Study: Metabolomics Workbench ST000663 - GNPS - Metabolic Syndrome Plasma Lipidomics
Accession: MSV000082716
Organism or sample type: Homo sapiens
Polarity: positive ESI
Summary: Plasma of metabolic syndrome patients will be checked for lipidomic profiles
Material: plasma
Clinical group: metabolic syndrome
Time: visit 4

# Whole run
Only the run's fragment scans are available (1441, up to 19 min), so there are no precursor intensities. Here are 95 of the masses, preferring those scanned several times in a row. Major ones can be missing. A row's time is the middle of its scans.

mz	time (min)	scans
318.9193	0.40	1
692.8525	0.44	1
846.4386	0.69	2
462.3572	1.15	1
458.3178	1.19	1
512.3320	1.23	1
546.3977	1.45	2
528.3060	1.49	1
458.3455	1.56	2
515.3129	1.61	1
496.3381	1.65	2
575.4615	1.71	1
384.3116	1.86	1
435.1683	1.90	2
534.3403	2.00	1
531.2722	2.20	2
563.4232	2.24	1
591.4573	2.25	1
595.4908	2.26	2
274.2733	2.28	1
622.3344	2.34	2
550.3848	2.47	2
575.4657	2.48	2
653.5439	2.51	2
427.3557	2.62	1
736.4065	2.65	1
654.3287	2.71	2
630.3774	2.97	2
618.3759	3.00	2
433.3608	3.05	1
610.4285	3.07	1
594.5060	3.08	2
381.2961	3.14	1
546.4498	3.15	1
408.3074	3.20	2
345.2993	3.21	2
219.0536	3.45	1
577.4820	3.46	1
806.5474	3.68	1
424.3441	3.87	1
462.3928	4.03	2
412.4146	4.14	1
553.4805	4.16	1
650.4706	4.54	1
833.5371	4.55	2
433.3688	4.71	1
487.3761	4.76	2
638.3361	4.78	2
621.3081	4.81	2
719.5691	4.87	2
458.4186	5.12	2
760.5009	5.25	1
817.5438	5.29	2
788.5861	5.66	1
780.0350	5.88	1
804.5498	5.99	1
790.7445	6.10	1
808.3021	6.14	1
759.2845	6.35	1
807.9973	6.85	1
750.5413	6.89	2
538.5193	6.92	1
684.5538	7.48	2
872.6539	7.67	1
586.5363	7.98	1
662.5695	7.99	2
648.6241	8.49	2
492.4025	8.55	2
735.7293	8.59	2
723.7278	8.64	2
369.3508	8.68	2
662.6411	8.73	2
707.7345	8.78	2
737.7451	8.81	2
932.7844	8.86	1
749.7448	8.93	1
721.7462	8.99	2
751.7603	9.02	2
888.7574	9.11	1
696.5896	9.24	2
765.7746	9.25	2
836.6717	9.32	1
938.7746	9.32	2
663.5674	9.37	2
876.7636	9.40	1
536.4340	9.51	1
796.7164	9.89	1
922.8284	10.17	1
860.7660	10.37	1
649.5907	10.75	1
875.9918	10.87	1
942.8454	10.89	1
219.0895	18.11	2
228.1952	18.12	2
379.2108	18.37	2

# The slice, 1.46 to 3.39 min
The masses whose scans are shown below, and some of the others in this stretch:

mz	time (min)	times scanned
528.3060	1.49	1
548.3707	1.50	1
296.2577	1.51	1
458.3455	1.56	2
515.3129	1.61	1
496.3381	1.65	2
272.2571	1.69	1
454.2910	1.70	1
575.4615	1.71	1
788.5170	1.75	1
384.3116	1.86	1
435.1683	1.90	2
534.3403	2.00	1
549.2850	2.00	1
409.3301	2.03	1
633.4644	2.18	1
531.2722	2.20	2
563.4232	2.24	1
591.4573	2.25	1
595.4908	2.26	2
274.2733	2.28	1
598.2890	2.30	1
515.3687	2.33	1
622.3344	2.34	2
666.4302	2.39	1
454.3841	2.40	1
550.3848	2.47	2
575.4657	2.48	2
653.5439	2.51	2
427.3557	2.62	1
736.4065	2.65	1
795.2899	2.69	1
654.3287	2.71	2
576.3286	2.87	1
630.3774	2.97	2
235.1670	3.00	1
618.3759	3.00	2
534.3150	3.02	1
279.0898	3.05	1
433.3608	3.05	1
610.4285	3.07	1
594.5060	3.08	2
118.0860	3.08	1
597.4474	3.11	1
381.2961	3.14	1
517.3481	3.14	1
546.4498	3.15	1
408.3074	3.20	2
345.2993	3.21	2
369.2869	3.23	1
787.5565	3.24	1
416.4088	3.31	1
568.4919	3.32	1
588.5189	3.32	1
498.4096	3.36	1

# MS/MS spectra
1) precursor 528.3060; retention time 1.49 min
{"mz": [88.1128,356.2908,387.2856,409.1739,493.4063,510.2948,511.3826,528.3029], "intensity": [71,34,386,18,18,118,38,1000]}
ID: [M+H]+ of LPE 22:5, C27H46NO7P (rule-based lipid annotation).
Peaks:
  528.3029 precursor
  510.2948 C27H45NO6P+ (H2O lost)
  88.1128 C5H14N+

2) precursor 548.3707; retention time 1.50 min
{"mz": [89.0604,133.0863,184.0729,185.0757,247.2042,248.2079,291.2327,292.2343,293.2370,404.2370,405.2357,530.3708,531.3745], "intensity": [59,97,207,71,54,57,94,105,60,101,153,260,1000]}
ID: Fragments with one fitting formula: 133.0863 C6H13O3+, 89.0604 C4H9O2+.

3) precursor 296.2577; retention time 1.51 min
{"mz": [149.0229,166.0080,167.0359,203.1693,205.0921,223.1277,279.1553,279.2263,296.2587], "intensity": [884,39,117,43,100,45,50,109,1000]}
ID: Ion formula probably C18H34NO2+. The call may need more than this one scan.

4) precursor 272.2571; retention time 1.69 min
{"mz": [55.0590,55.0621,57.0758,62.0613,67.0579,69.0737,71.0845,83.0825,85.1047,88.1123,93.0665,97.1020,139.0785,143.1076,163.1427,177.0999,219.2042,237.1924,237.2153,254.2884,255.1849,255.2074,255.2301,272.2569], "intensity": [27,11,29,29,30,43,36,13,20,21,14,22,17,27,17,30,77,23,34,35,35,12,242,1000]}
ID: The ion is C16H34NO2+.

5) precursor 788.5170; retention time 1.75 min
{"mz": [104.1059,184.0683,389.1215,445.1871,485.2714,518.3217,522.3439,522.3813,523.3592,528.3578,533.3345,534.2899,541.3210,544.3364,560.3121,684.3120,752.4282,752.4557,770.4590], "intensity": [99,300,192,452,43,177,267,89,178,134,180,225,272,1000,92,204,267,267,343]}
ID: Ion formula probably C43H76NNaO8P+.

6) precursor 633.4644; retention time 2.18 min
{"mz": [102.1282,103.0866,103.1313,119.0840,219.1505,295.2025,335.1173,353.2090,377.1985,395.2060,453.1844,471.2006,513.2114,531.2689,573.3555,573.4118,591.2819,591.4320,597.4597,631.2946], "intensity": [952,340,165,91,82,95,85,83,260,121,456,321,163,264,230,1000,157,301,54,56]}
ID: Fragments with one fitting formula: 103.0866 C4H11N2O+, 102.1282 C6H16N+.

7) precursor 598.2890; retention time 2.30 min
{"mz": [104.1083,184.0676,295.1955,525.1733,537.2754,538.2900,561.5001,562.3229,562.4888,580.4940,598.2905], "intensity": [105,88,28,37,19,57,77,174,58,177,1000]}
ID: Ion formula probably C28H50KNO8P+.

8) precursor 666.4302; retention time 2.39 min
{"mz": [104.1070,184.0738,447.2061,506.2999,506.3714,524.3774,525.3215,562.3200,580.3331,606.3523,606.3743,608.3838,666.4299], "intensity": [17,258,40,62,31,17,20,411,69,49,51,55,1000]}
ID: Ion formula probably C33H65NO10P+. Confidence 0.77.
Peaks:
  666.4299 precursor
  606.3743 C30H57NO9P+ (C3H8O lost)
  606.3523 C30H55O10P+•
  525.3215 C25H50O9P+ (C8H15NO lost)
  184.0738 C5H15NO4P+
  104.1070 C5H14NO+

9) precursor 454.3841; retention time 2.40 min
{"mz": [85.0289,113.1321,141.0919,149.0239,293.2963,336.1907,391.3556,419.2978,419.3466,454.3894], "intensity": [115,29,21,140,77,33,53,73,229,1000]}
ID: Mass differences fit H2O + NH3 to 419.3466. Fragments with one fitting formula: 141.0919 C8H13O2+, 113.1321 C8H17+, 85.0289 C4H5O2+.

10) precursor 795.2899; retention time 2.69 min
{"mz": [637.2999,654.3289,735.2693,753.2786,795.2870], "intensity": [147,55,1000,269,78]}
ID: Mass differences fit C2H2O to 753.2786, C2H4O2 to 735.2693.

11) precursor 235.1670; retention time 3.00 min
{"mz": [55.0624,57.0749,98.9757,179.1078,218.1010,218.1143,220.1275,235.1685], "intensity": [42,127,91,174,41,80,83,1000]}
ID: Tentatively 3,5-Ditert-butyl-4-hydroxybenzaldehyde, CC(C)(C)c1cc(C=O)cc(C(C)(C)C)c1O or a related isomer (C15H22O2, [M+H]+).

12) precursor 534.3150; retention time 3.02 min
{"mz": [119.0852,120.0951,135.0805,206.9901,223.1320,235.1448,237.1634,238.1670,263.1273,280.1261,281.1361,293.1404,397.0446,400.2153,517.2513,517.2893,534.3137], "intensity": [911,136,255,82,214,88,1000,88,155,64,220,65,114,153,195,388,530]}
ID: Ion formula probably C24H50NNaO8P+. This ion alone may not settle the call. Confidence 0.59.
Peaks:
  534.3137 precursor
  517.2893 C24H47NaO8P+ (NH3 lost)
  263.1273 C15H19O4+
  237.1634 C18H21+
  223.1320 C13H19O3+
  135.0805 C9H11O+
  119.0852 C9H11+

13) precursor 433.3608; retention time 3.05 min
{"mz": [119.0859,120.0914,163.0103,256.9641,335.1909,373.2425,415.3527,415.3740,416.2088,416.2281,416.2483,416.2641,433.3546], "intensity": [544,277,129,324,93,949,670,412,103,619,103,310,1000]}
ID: Mass differences fit H2O to 415.3527. Fragments with one fitting formula: 119.0859 C9H11+.

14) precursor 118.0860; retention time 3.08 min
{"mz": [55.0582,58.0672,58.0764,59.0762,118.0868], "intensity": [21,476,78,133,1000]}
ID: The ion is C5H12NO2+.

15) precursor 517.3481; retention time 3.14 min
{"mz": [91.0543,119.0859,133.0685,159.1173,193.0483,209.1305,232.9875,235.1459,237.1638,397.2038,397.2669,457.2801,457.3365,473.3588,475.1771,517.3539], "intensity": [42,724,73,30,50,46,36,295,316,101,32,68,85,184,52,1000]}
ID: Mass differences fit CO2 to 473.3588. Fragments with one fitting formula: 119.0859 C9H11+, 91.0543 C7H7+.

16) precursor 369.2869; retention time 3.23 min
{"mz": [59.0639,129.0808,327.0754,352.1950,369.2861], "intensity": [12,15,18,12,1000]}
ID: Ion formula probably C20H43NaO2P+. This ion alone may not settle the call.

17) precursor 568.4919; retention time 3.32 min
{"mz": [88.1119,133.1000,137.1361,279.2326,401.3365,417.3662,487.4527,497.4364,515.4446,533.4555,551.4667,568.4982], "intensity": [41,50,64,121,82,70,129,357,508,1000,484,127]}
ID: The ion is C34H66NO5+. Confidence 0.97.
Peaks:
  568.4982 precursor
  551.4667 C34H63O5+ (NH3 lost)
  533.4555 C34H61O4+ (H2O + NH3 lost)
  515.4446 C34H59O3+ (2 H2O + NH3 lost)
  497.4364 C34H57O2+
  487.4527 C33H59O2+
  279.2326 C18H31O2+
  133.1000 C10H13+

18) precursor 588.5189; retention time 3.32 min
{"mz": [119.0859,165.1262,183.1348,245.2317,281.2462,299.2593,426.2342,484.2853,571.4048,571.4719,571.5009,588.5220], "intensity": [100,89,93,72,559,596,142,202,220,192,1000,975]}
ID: The ion is C34H70NO6+. A better scan would help confirm this.

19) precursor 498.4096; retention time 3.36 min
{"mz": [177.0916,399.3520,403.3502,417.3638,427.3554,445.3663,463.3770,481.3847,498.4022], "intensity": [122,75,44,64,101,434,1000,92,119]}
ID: Ion C29H56NO5+, likely [M+NH4]+ of C29H52O5; structure open. Confidence 0.96.
Peaks:
  481.3847 C29H53O5+ (NH3 lost)
  463.3770 C29H51O4+ (H2O + NH3 lost)
  445.3663 C29H49O3+ (2 H2O + NH3 lost)
  427.3554 C29H47O2+
  177.0916 C11H13O2+

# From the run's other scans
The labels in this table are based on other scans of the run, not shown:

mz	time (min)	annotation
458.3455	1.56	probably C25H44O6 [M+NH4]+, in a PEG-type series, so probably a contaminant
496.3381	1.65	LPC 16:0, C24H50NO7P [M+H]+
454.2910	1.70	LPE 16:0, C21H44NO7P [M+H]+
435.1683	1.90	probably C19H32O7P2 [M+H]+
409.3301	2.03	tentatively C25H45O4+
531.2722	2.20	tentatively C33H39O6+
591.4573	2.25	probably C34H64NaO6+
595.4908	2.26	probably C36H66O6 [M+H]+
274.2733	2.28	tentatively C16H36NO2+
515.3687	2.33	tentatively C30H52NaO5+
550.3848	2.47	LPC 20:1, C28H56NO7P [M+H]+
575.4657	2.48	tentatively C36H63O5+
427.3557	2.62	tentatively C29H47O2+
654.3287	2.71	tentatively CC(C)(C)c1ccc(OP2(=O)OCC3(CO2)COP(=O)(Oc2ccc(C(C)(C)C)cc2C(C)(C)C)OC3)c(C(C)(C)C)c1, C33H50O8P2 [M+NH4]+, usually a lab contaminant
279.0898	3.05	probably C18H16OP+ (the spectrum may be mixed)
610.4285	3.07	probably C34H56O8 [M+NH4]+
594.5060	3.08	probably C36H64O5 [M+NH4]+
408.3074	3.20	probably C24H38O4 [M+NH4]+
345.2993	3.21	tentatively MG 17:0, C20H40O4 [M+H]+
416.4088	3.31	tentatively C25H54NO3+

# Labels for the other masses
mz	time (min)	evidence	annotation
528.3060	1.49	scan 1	LPE 22:5, C27H46NO7P [M+H]+
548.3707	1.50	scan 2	unknown
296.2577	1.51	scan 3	tentatively C18H34NO2+
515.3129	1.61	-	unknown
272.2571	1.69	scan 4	probably C16H34NO2+
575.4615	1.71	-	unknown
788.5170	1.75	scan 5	tentatively C43H76NNaO8P+
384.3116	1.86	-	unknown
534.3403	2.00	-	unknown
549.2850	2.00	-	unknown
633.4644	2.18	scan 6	unknown
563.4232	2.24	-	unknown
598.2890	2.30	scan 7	tentatively C28H50KNO8P+
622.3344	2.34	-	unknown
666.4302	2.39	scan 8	tentatively C33H65NO10P+
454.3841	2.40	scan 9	unknown
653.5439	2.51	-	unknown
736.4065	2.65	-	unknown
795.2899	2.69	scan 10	unknown
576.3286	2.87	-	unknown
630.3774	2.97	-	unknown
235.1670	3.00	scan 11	tentatively 3,5-Ditert-butyl-4-hydroxybenzaldehyde or an isomer, C15H22O2 [M+H]+, usually a lab contaminant
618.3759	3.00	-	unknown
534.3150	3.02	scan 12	tentatively C24H50NNaO8P+
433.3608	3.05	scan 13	unknown
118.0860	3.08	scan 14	probably C5H12NO2+
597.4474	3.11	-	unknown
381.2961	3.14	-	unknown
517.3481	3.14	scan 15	unknown
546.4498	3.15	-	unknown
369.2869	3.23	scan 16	tentatively C20H43NaO2P+
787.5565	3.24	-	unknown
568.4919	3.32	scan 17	C34H66NO5+
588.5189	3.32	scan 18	probably C34H70NO6+
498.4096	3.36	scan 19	probably C29H52O5 [M+NH4]+